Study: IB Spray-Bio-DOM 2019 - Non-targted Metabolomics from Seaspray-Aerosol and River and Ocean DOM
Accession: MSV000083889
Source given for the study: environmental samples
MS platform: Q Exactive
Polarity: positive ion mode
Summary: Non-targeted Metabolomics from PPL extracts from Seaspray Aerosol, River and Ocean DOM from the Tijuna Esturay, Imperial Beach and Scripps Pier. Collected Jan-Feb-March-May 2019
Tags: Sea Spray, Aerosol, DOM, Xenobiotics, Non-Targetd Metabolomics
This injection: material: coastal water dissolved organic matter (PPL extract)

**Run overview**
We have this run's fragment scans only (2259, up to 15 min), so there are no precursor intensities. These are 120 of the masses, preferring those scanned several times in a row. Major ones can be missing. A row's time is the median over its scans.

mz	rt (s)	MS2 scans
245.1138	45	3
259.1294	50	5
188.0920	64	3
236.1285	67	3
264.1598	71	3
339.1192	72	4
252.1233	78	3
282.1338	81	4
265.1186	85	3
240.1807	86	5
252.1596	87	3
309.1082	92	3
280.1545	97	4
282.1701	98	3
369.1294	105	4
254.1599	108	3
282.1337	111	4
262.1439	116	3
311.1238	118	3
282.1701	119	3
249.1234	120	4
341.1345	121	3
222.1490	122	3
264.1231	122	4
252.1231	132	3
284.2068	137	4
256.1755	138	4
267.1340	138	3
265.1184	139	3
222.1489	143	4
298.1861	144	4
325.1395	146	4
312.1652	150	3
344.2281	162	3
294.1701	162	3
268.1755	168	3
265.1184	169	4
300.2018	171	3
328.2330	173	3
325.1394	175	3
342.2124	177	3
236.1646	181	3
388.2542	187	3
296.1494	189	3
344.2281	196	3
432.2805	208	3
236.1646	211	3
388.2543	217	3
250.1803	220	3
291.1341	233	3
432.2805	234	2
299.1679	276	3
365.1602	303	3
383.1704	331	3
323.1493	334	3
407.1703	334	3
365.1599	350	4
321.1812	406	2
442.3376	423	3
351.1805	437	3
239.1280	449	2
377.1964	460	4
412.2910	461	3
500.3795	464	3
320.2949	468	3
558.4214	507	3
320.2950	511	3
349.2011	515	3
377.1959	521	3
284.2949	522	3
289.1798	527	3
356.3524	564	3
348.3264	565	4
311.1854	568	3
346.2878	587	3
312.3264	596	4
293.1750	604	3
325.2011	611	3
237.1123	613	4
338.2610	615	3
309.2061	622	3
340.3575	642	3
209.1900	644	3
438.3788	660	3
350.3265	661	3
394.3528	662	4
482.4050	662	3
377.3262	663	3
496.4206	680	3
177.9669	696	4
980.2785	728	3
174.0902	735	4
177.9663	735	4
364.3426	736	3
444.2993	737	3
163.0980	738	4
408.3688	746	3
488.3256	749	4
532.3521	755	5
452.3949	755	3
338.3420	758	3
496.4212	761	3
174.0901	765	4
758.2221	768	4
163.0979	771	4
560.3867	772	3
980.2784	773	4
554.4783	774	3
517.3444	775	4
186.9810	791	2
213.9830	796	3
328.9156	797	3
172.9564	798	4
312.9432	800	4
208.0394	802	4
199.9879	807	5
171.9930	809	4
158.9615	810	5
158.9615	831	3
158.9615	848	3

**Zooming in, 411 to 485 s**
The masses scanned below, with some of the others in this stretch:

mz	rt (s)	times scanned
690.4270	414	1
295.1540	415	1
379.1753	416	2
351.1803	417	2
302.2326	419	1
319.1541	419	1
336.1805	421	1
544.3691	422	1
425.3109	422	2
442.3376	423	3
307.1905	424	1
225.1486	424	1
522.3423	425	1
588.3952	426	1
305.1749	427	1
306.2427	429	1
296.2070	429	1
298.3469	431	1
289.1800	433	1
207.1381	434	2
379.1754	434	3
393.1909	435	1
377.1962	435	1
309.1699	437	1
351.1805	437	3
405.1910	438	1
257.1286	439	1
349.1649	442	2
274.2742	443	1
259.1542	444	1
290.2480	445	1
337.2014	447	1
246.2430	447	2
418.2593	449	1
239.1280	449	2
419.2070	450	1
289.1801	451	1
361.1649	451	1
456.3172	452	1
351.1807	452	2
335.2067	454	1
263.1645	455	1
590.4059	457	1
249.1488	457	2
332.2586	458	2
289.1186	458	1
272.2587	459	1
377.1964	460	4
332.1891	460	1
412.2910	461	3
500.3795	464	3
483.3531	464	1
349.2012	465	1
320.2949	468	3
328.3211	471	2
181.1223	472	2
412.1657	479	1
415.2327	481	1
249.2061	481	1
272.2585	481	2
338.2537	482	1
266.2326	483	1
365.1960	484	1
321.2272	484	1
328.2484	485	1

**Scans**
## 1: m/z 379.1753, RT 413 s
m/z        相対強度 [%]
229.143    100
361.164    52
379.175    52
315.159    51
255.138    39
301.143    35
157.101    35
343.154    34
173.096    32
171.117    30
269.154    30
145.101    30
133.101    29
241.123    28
Ion C20H27O7+, likely [M+H]+ of C20H26O7; structure open. This scan alone may not settle the call. Confidence 0.85.
Fragment ions: 133.101 = C10H13+; 145.101 = C11H13+; 157.101 = C12H13+; 171.117 = C13H15+; 173.096 = C12H13O+; 229.143 = C12H21O4+; 241.123 = C16H17O2+; 255.138 = C17H19O2+; 269.154 = C18H21O2+; 301.143 = C18H21O4+ (loss of C2H6O3); 315.159 = C19H23O4+ (loss of CH2O2 + H2O); 343.154 = C20H23O5+ (loss of 2 H2O); 379.175 = C20H27O7+ (precursor)
Possible structures for C20H26O7 [M+H]+ (probability): Chaparrinone, CC1=CC(=O)C(O)C2(C)C1CC1OC(=O)CC3C(C)C(O)C4(O)OCC13C42, p=0.17; CC1COC2C1C13OC4OC(=O)CC45C(C(C)(C)C)CC(OC1=O)C35C2O, p=0.07; CC1COC2CC34C5CC(C(C)(C)C)C36CC(=O)OC6OC4(C(=O)O5)C12O, p=0.06; CC1CC(C)(O)C(=O)C2CC3C(O)C4(C)OC25C(C(=O)OC35CC4C)C1=O, p=0.03; none of these, p=0.67

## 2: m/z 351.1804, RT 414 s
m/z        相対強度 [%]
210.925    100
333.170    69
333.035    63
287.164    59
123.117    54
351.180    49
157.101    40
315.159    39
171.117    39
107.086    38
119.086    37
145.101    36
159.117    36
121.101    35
Ion C19H27O6+, likely [M+H]+ of C19H26O6; structure open. Confidence 0.87.
Fragment ions: 107.086 = C8H11+; 119.086 = C9H11+; 121.101 = C9H13+; 123.117 = C9H15+; 145.101 = C11H13+; 157.101 = C12H13+; 159.117 = C12H15+; 171.117 = C13H15+; 287.164 = C18H23O3+ (loss of CH2O2 + H2O); 315.159 = C19H23O4+ (loss of 2 H2O); 333.170 = C19H25O5+ (loss of H2O); 351.180 = C19H27O6+ (precursor)

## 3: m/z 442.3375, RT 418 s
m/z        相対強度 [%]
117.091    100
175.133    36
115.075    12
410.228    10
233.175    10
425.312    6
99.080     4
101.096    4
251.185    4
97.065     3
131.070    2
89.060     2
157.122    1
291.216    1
Tentatively PPG (7), CC(O)COC(C)COC(C)COC(C)COC(C)COC(C)COC(C)CO (C21H44O8, [M+NH4]+). Confidence 0.67. Class: Organooxygen compounds.
Fragment ions: 99.080 = C6H11O+; 101.096 = C6H13O+; 115.075 = C6H11O2+; 117.091 = C6H13O2+; 175.133 = C9H19O3+; 233.175 = C12H25O4+; 425.312 = C21H45O8+ (loss of NH3)
Possible structures for C21H44O8 [M+NH4]+ (probability): PPG (7), CC(O)COC(C)COC(C)COC(C)COC(C)COC(C)COC(C)CO, p=0.67; CC(O)COCC(C)OCC(C)OCC(C)OCC(C)OCC(C)OCC(C)O, p=0.04; none of these, p=0.29

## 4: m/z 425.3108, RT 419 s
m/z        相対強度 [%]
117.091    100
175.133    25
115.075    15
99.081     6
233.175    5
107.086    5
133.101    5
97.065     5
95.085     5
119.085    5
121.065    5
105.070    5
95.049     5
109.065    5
Elutes with scan 3, and the two masses fit one molecule, C21H44O8, as [M+NH4]+ there and [M+H]+ here. [M+H]+ of C21H44O8; probably PPG (7), CC(O)COC(C)COC(C)COC(C)COC(C)COC(C)COC(C)CO or a near isomer. Confidence 0.80. Class: Organooxygen compounds.
Fragment ions: 95.049 = C6H7O+; 95.085 = C7H11+; 97.065 = C6H9O+; 99.081 = C6H11O+; 105.070 = C8H9+; 107.086 = C8H11+; 109.065 = C7H9O+; 115.075 = C6H11O2+; 117.091 = C6H13O2+; 119.085 = C9H11+; 121.065 = C8H9O+; 133.101 = C10H13+; 175.133 = C9H19O3+; 233.175 = C12H25O4+
Possible structures for C21H44O8 [M+H]+ (probability): PPG (7), CC(O)COC(C)COC(C)COC(C)COC(C)COC(C)COC(C)CO, p=0.29; CC(O)COCC(C)OCC(C)OCC(C)OCC(C)OCC(C)OCC(C)O, p=0.05; OCCCOCCCOCCCOCCCOCCCOCCCOCCCO, p=0.04; none of these, p=0.62

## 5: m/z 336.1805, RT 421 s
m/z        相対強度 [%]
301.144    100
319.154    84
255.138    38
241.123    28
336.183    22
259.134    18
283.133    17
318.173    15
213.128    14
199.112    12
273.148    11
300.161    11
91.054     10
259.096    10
Ion C18H26NO5+, likely [M+NH4]+ of C18H22O5; structure open. Confidence 0.97.
Fragment ions: 91.054 = C7H7+; 199.112 = C14H15O+; 213.128 = C15H17O+; 241.123 = C16H17O2+; 255.138 = C17H19O2+; 259.096 = C15H15O4+; 259.134 = C16H19O3+ (loss of C2H7NO2); 273.148 = C17H21O3+ (loss of CH5NO2); 283.133 = C18H19O3+ (loss of 2 H2O + NH3); 301.144 = C18H21O4+ (loss of H2O + NH3); 319.154 = C18H23O5+ (loss of NH3); 336.183 = C18H26NO5+ (precursor)

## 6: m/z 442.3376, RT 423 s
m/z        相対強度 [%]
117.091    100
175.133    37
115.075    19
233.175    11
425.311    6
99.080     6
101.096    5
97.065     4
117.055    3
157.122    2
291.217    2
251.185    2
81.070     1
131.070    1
Elutes with scan 4, and together they fit one molecule, C21H44O8, as [M+H]+ there and [M+NH4]+ here. Tentatively PPG (7), CC(O)COC(C)COC(C)COC(C)COC(C)COC(C)COC(C)CO (C21H44O8, [M+NH4]+). Confidence 0.67. Class: Organooxygen compounds.
Fragment ions: 99.080 = C6H11O+; 101.096 = C6H13O+; 115.075 = C6H11O2+; 117.091 = C6H13O2+; 175.133 = C9H19O3+; 233.175 = C12H25O4+; 425.311 = C21H45O8+ (loss of NH3)
Possible structures for C21H44O8 [M+NH4]+ (probability): PPG (7), CC(O)COC(C)COC(C)COC(C)COC(C)COC(C)COC(C)CO, p=0.67; CC(O)COCC(C)OCC(C)OCC(C)OCC(C)OCC(C)OCC(C)O, p=0.04; none of these, p=0.29

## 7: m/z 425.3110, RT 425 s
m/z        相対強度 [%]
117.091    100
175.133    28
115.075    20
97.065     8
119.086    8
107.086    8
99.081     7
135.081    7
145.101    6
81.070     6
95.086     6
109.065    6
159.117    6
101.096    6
Elutes with scan 3, and the two masses fit one molecule, C21H44O8, as [M+NH4]+ there and [M+H]+ here. [M+H]+ of C21H44O8; probably PPG (7), CC(O)COC(C)COC(C)COC(C)COC(C)COC(C)COC(C)CO or a near isomer. Confidence 0.79. Class: Organooxygen compounds.
Fragment ions: 81.070 = C6H9+; 95.086 = C7H11+; 97.065 = C6H9O+; 99.081 = C6H11O+; 101.096 = C6H13O+; 107.086 = C8H11+; 109.065 = C7H9O+; 115.075 = C6H11O2+; 117.091 = C6H13O2+; 119.086 = C9H11+; 135.081 = C9H11O+; 145.101 = C11H13+; 159.117 = C12H15+; 175.133 = C9H19O3+
Possible structures for C21H44O8 [M+H]+ (probability): PPG (7), CC(O)COC(C)COC(C)COC(C)COC(C)COC(C)COC(C)CO, p=0.29; CC(O)COCC(C)OCC(C)OCC(C)OCC(C)OCC(C)OCC(C)O, p=0.05; OCCCOCCCOCCCOCCCOCCCOCCCOCCCO, p=0.04; none of these, p=0.62

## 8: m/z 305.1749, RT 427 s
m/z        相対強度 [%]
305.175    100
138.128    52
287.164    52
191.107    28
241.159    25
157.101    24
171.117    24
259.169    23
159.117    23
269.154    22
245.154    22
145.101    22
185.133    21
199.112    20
Composition C18H25O4+; not identified further. Confidence 1.00.
Fragment ions: 145.101 = C11H13+; 157.101 = C12H13+; 159.117 = C12H15+; 171.117 = C13H15+; 185.133 = C14H17+; 191.107 = C12H15O2+; 199.112 = C14H15O+; 241.159 = C17H21O+ (loss of CH2O2 + H2O); 245.154 = C16H21O2+ (loss of C2H4O2); 259.169 = C17H23O2+ (loss of CH2O2); 269.154 = C18H21O2+ (loss of 2 H2O); 287.164 = C18H23O3+ (loss of H2O); 305.175 = C18H25O4+ (precursor)

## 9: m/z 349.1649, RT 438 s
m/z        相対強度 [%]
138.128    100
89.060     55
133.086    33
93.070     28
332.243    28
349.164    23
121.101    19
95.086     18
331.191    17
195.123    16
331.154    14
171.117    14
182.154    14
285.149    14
Ion C19H25O6+, likely [M+H]+ of C19H24O6; structure open. Confidence 0.85.
Fragment ions: 89.060 = C4H9O2+; 93.070 = C7H9+; 95.086 = C7H11+; 121.101 = C9H13+; 133.086 = C6H13O3+; 171.117 = C13H15+; 195.123 = C8H19O5+; 285.149 = C18H21O3+ (loss of CH2O2 + H2O); 331.154 = C19H23O5+ (loss of H2O); 349.164 = C19H25O6+ (precursor)
Possible structures for C19H24O6 [M+H]+ (probability): Abyssomicin I, CC1CCC(=O)C2=C3OC4(C)C(C)CC3(OC2=O)C(C=CC1O)C4O, p=0.08; Abybetaomicin H, CC1CC(C)C(=O)C2=C3OC4C(C)CC3(OC2=O)C(CCC1=O)C4O, p=0.03; none of these, p=0.89

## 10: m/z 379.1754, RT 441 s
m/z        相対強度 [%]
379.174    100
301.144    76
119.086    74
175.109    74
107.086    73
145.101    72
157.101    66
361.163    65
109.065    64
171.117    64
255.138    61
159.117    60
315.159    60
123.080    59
Ion C20H27O7+, likely [M+H]+ of C20H26O7; structure open. Confidence 0.90.
Fragment ions: 107.086 = C8H11+; 109.065 = C7H9O+; 119.086 = C9H11+; 123.080 = C8H11O+; 145.101 = C11H13+; 157.101 = C12H13+; 159.117 = C12H15+; 171.117 = C13H15+; 255.138 = C17H19O2+; 301.144 = C18H21O4+ (loss of C2H6O3); 315.159 = C19H23O4+ (loss of CH2O2 + H2O); 379.174 = C20H27O7+ (precursor)

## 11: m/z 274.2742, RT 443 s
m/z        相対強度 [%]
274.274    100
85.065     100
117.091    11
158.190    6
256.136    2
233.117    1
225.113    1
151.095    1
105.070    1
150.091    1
Composition C16H36NO2+; not identified further. Confidence 0.98.
Fragment ions: 85.065 = C5H9O+; 117.091 = C6H13O2+; 158.190 = C10H24N+; 274.274 = C16H36NO2+ (precursor)

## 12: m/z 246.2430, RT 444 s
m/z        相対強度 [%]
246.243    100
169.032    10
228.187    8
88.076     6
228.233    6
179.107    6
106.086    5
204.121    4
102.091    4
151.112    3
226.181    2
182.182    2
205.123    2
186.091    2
Composition C14H32NO2+; not identified further.

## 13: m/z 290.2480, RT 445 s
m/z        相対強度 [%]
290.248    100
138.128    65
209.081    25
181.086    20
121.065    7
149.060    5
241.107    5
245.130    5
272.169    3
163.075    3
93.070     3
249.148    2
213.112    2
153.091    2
Composition C19H32NO+; not identified further. This scan alone may not settle the call. Confidence 0.94.
Fragment ions: 93.070 = C7H9+; 121.065 = C8H9O+; 138.128 = C9H16N+; 290.248 = C19H32NO+ (precursor)

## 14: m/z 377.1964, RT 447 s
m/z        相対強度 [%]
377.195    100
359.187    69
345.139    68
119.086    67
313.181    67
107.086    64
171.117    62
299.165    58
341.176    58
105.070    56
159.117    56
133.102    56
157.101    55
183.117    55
Ion C21H29O6+, likely [M+H]+ of C21H28O6; structure open. Confidence 0.84.
Fragment ions: 105.070 = C8H9+; 107.086 = C8H11+; 119.086 = C9H11+; 133.102 = C10H13+; 157.101 = C12H13+; 159.117 = C12H15+; 171.117 = C13H15+; 183.117 = C14H15+; 299.165 = C19H23O3+ (loss of C2H6O3); 313.181 = C20H25O3+ (loss of CH2O2 + H2O); 341.176 = C21H25O4+ (loss of 2 H2O); 359.187 = C21H27O5+ (loss of H2O); 377.195 = C21H29O6+ (precursor)
Possible structures for C21H28O6 [M+H]+ (probability): picrasin B, COC1=C(C)C2CC(=O)OC3CC4C(C)CC(O)C(=O)C4(C)C(C1=O)C32C, p=0.16; COC1=CC(C)C2CC3OC(=O)CC4C(C)C(=O)C(O)C(C2(C)C1=O)C34C, p=0.04; none of these, p=0.80

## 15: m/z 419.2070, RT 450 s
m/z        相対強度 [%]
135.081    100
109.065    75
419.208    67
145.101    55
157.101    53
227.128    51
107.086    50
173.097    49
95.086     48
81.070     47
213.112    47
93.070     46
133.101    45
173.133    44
Composition C23H31O7+; not identified further. Confidence 0.97.
Fragment ions: 81.070 = C6H9+; 93.070 = C7H9+; 95.086 = C7H11+; 107.086 = C8H11+; 109.065 = C7H9O+; 133.101 = C10H13+; 135.081 = C9H11O+; 145.101 = C11H13+; 157.101 = C12H13+; 173.097 = C12H13O+; 173.133 = C13H17+; 213.112 = C11H17O4+; 227.128 = C12H19O4+; 419.208 = C23H31O7+ (precursor)

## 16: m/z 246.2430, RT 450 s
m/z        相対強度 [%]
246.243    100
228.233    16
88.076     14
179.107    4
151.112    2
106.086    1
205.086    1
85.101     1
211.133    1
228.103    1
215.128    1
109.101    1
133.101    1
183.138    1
Composition C14H32NO2+; not identified further. Confidence 1.00. Class: Fatty Acyls.
Fragment ions: 85.101 = C6H13+; 109.101 = C8H13+; 228.233 = C14H30NO+ (loss of H2O); 246.243 = C14H32NO2+ (precursor)

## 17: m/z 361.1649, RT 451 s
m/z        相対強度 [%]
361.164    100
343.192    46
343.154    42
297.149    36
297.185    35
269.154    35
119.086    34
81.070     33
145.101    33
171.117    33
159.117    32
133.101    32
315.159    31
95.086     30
Ion C20H25O6+, likely [M+H]+ of C20H24O6; structure open. Confidence 0.74.
Fragment ions: 81.070 = C6H9+; 95.086 = C7H11+; 119.086 = C9H11+; 133.101 = C10H13+; 145.101 = C11H13+; 159.117 = C12H15+; 171.117 = C13H15+; 269.154 = C18H21O2+ (loss of C2H4O4); 297.149 = C19H21O3+ (loss of CH2O2 + H2O); 315.159 = C19H23O4+ (loss of CH2O2); 343.154 = C20H23O5+ (loss of H2O); 361.164 = C20H25O6+ (precursor)

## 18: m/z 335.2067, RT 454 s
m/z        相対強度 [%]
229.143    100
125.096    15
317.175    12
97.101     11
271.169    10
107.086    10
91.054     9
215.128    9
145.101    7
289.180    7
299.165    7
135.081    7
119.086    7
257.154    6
[M+H]+ of C16H30O7; a weak lead is O=C(O)CCCCCCCCC(=O)OCCOCCOCCO or something close to it. Confidence 0.51.
Fragment ions: 91.054 = C7H7+; 97.101 = C7H13+; 107.086 = C8H11+; 119.086 = C9H11+; 125.096 = C8H13O+; 135.081 = C9H11O+; 145.101 = C11H13+; 215.128 = C11H19O4+; 229.143 = C12H21O4+
Possible structures for C16H30O7 [M+H]+ (probability): O=C(O)CCCCCCCCC(=O)OCCOCCOCCO, p=0.10; none of these, p=0.90

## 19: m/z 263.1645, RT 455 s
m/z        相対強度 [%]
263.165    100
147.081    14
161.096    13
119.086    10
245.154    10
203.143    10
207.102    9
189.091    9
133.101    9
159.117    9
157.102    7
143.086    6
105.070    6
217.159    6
Level 3: related to the [M+H]+ ion of parthenolide, C=C1C(=O)OC2C1CCC(C)=CCCC1(C)OC21, with +CH2 (+14.0157 Da). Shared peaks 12, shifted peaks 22. That gives C16H22O3 ([M+H]+). Treat the relationship as a lead only.
Fragment ions: 105.070 = C8H9+; 119.086 = C9H11+; 133.101 = C10H13+; 143.086 = C11H11+; 147.081 = C10H11O+; 157.102 = C12H13+; 159.117 = C12H15+; 161.096 = C11H13O+; 189.091 = C12H13O2+ (loss of C4H10O); 203.143 = C14H19O+ (loss of C2H4O2); 217.159 = C15H21O+ (loss of CH2O2); 245.154 = C16H21O2+ (loss of H2O); 263.165 = C16H23O3+ (precursor)

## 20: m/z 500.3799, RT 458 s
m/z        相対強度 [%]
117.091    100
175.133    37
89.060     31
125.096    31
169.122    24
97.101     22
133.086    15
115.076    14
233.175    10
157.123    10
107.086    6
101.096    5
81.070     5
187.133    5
[M+NH4]+ of C24H50O9; probably PPG (8), CC(O)COC(C)COC(C)COC(C)COC(C)COC(C)COC(C)COC(C)CO or a near isomer. Confidence 0.75. Class: Organooxygen compounds.
Fragment ions: 81.070 = C6H9+; 89.060 = C4H9O2+; 97.101 = C7H13+; 101.096 = C6H13O+; 107.086 = C8H11+; 115.076 = C6H11O2+; 117.091 = C6H13O2+; 125.096 = C8H13O+; 133.086 = C6H13O3+; 157.123 = C9H17O2+; 169.122 = C10H17O2+; 175.133 = C9H19O3+; 187.133 = C10H19O3+; 233.175 = C12H25O4+
Possible structures for C24H50O9 [M+NH4]+ (probability): PPG (8), CC(O)COC(C)COC(C)COC(C)COC(C)COC(C)COC(C)COC(C)CO, p=0.39; CC(O)COC(C)COC(C)COC(C)COCC(C)OCC(C)OCC(C)OCC(C)O, p=0.11; OCCCOCCCOCCCOCCCOCCCOCCCOCCCOCCCO, p=0.07; none of these, p=0.43

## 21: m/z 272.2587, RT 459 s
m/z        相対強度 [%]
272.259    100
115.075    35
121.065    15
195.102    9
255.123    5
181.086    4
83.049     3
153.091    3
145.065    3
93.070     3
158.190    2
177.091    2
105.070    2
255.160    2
Ion formula probably C16H34NO2+. Confidence 0.86.
Fragment ions: 83.049 = C5H7O+; 93.070 = C7H9+; 105.070 = C8H9+; 115.075 = C6H11O2+; 158.190 = C10H24N+; 272.259 = C16H34NO2+ (precursor)

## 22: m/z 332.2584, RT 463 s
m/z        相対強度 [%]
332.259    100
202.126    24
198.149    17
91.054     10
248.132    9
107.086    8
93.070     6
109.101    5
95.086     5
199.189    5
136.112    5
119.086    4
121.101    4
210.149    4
Ion formula probably C21H34NO2+. Confidence 0.51.
Fragment ions: 91.054 = C7H7+; 93.070 = C7H9+; 95.086 = C7H11+; 107.086 = C8H11+; 109.101 = C8H13+; 119.086 = C9H11+; 121.101 = C9H13+; 136.112 = C9H14N+; 198.149 = C11H20NO2+; 210.149 = C12H20NO2+; 332.259 = C21H34NO2+ (precursor)

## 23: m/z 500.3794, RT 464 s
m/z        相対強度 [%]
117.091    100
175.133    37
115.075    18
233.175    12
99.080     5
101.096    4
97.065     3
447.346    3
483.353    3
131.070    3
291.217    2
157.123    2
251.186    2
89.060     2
[M+NH4]+ of C24H50O9, probably PPG (8), CC(O)COC(C)COC(C)COC(C)COC(C)COC(C)COC(C)COC(C)CO. Confidence 0.77. Class: Organooxygen compounds.
Fragment ions: 99.080 = C6H11O+; 101.096 = C6H13O+; 115.075 = C6H11O2+; 117.091 = C6H13O2+; 175.133 = C9H19O3+; 233.175 = C12H25O4+
Possible structures for C24H50O9 [M+NH4]+ (probability): PPG (8), CC(O)COC(C)COC(C)COC(C)COC(C)COC(C)COC(C)COC(C)CO, p=0.77; OCCCOCCCOCCCOCCCOCCCOCCCOCCCOCCCO, p=0.05; CC(O)COC(C)COC(C)COC(C)COCC(C)OCC(C)OCC(C)OCC(C)O, p=0.04; none of these, p=0.14

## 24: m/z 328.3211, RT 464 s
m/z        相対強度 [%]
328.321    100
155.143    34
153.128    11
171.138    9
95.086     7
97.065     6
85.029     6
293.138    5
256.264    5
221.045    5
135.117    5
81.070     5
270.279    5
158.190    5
Ion formula probably C20H42NO2+. Confidence 0.75.
Fragment ions: 81.070 = C6H9+; 85.029 = C4H5O2+; 95.086 = C7H11+; 97.065 = C6H9O+; 135.117 = C10H15+; 153.128 = C10H17O+; 155.143 = C10H19O+; 158.190 = C10H24N+; 171.138 = C10H19O2+; 256.264 = C16H34NO+ (loss of C4H8O); 270.279 = C17H36NO+ (loss of C3H6O); 328.321 = C20H42NO2+ (precursor)

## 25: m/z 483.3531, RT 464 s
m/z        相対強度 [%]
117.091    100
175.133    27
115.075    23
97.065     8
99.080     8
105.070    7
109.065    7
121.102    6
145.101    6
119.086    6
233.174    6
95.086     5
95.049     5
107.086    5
Appears at about the same time as scan 20, and the two masses fit one molecule, C24H50O9, as [M+NH4]+ there and [M+H]+ here. [M+H]+ of C24H50O9; probably PPG (8), CC(O)COC(C)COC(C)COC(C)COC(C)COC(C)COC(C)COC(C)CO or a near isomer. Confidence 0.88. Class: Organooxygen compounds.
Fragment ions: 95.049 = C6H7O+; 95.086 = C7H11+; 97.065 = C6H9O+; 99.080 = C6H11O+; 105.070 = C8H9+; 107.086 = C8H11+; 109.065 = C7H9O+; 115.075 = C6H11O2+; 117.091 = C6H13O2+; 119.086 = C9H11+; 121.102 = C9H13+; 145.101 = C11H13+; 175.133 = C9H19O3+; 233.174 = C12H25O4+
Possible structures for C24H50O9 [M+H]+ (probability): PPG (8), CC(O)COC(C)COC(C)COC(C)COC(C)COC(C)COC(C)COC(C)CO, p=0.32; CC(O)COC(C)COC(C)COC(C)COCC(C)OCC(C)OCC(C)OCC(C)O, p=0.06; none of these, p=0.62

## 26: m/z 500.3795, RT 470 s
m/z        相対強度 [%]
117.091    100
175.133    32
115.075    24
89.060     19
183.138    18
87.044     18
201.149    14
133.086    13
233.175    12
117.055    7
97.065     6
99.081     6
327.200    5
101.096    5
[M+NH4]+ of C24H50O9, probably PPG (8), CC(O)COC(C)COC(C)COC(C)COC(C)COC(C)COC(C)COC(C)CO. Confidence 0.72. Class: Organooxygen compounds.
Fragment ions: 87.044 = C4H7O2+; 89.060 = C4H9O2+; 97.065 = C6H9O+; 99.081 = C6H11O+; 101.096 = C6H13O+; 115.075 = C6H11O2+; 117.055 = C5H9O3+; 117.091 = C6H13O2+; 133.086 = C6H13O3+; 175.133 = C9H19O3+; 183.138 = C11H19O2+; 201.149 = C11H21O3+; 233.175 = C12H25O4+
Possible structures for C24H50O9 [M+NH4]+ (probability): PPG (8), CC(O)COC(C)COC(C)COC(C)COC(C)COC(C)COC(C)COC(C)CO, p=0.72; OCCCOCCCOCCCOCCCOCCCOCCCOCCCOCCCO, p=0.05; CC(O)COC(C)COC(C)COC(C)COCC(C)OCC(C)OCC(C)OCC(C)O, p=0.04; none of these, p=0.19

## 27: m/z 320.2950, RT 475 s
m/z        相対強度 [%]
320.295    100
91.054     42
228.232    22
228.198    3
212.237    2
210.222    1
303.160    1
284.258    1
Ion C21H38NO+, likely [M]+ of C21H38NO; structure open. Confidence 0.92. Class: Benzene and substituted derivatives.
Fragment ions: 91.054 = C7H7+; 212.237 = C14H30N+; 228.232 = C14H30NO+ (loss of C7H8); 320.295 = C21H38NO+ (precursor)

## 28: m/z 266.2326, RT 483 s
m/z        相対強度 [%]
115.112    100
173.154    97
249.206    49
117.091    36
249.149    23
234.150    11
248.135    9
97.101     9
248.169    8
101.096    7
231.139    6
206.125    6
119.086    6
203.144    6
Ion C13H32NO4+, likely [M+NH4]+ of C13H28O4; structure open. Confidence 0.98. Class: Organooxygen compounds.
Fragment ions: 97.101 = C7H13+; 101.096 = C6H13O+; 115.112 = C7H15O+; 117.091 = C6H13O2+; 119.086 = C9H11+; 173.154 = C10H21O2+; 249.206 = C13H29O4+ (loss of NH3)

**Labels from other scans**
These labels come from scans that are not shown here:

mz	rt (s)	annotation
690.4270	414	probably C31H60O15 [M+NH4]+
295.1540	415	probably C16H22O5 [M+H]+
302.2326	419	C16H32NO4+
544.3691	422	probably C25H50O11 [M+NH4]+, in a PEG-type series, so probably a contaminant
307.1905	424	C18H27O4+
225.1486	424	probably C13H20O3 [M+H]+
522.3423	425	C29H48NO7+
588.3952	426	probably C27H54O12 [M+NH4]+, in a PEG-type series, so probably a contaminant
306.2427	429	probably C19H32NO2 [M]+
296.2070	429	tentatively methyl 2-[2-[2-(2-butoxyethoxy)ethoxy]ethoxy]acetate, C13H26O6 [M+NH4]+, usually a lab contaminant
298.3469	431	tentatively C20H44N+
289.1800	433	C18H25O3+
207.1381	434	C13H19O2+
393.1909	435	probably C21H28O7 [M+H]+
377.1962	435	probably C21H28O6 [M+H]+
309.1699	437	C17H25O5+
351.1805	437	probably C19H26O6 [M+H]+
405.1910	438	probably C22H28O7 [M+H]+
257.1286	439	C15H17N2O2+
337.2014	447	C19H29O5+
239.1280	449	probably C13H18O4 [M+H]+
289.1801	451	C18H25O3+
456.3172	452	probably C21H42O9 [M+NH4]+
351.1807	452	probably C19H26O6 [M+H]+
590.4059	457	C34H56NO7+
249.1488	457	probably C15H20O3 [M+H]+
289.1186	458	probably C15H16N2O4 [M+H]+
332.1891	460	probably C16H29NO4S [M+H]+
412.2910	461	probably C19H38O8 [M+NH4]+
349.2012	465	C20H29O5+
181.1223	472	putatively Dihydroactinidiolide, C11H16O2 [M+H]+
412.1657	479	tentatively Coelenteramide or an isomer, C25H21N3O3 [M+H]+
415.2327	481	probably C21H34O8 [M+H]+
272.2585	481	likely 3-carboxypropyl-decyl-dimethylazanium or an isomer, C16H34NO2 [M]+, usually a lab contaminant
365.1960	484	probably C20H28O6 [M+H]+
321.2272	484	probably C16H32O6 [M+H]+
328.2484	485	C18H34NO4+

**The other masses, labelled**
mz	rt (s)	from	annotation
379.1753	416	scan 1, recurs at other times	probably C20H26O7 [M+H]+ (perhaps background, or a peak's tail)
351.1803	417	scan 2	probably C19H26O6 [M+H]+
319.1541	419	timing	probably [M+H]+ of the molecule that gives 336.1805 (C18H22O5)
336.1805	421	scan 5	probably C18H22O5 [M+NH4]+
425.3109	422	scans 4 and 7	likely PPG (7) or an isomer, C21H44O8 [M+H]+, usually a lab contaminant
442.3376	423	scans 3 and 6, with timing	probably [M+NH4]+ of the molecule that gives 425.3109 (likely PPG (7) or an isomer), usually a lab contaminant
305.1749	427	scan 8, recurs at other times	C18H25O4+ (perhaps background, or a peak's tail)
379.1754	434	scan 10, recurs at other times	probably C20H26O7 [M+H]+ (perhaps background, or a peak's tail)
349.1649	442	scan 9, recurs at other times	probably C19H24O6 [M+H]+ (perhaps background, or a peak's tail)
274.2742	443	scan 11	C16H36NO2+
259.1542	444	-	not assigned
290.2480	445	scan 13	probably C19H32NO+
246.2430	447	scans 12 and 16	probably C14H32NO2+
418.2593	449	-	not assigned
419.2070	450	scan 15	C23H31O7+
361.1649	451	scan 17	probably C20H24O6 [M+H]+
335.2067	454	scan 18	tentatively O=C(O)CCCCCCCCC(=O)OCCOCCOCCO or an isomer, C16H30O7 [M+H]+, usually a lab contaminant
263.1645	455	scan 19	probably C16H22O3 [M+H]+
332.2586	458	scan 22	tentatively C21H34NO2+
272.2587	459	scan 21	tentatively C16H34NO2+
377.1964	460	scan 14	probably C21H28O6 [M+H]+
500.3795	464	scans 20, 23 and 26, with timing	probably [M+NH4]+ of the molecule that gives 483.3531 (likely PPG (8) or an isomer), usually a lab contaminant
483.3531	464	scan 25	likely PPG (8) or an isomer, C24H50O9 [M+H]+, usually a lab contaminant
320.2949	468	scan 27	probably C21H38NO [M]+
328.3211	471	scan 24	tentatively C20H42NO2+
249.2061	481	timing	probably [M+H]+ of the molecule that gives 266.2326 (C13H28O4)
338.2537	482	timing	probably [M+NH4]+ of the molecule that gives 321.2272 (C16H32O6)
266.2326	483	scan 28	probably C13H28O4 [M+NH4]+

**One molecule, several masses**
- At 421 s, 2 masses probably come from one molecule, C18H22O5: 336.1805 [M+NH4]+ and 319.1541 [M+H]+.
- At 422 s, 2 masses probably come from one molecule, likely PPG (7) or an isomer (C21H44O8), usually a lab contaminant: 425.3109 [M+H]+ and 442.3376 [M+NH4]+.
- At 464 s, 2 masses probably come from one molecule, likely PPG (8) or an isomer (C24H50O9), usually a lab contaminant: 483.3531 [M+H]+ and 500.3795 [M+NH4]+.
- At 483 s, 2 masses probably come from one molecule, C13H28O4: 266.2326 [M+NH4]+ and 249.2061 [M+H]+.
- At 484 s, 2 masses probably come from one molecule, C16H32O6: 321.2272 [M+H]+ and 338.2537 [M+NH4]+.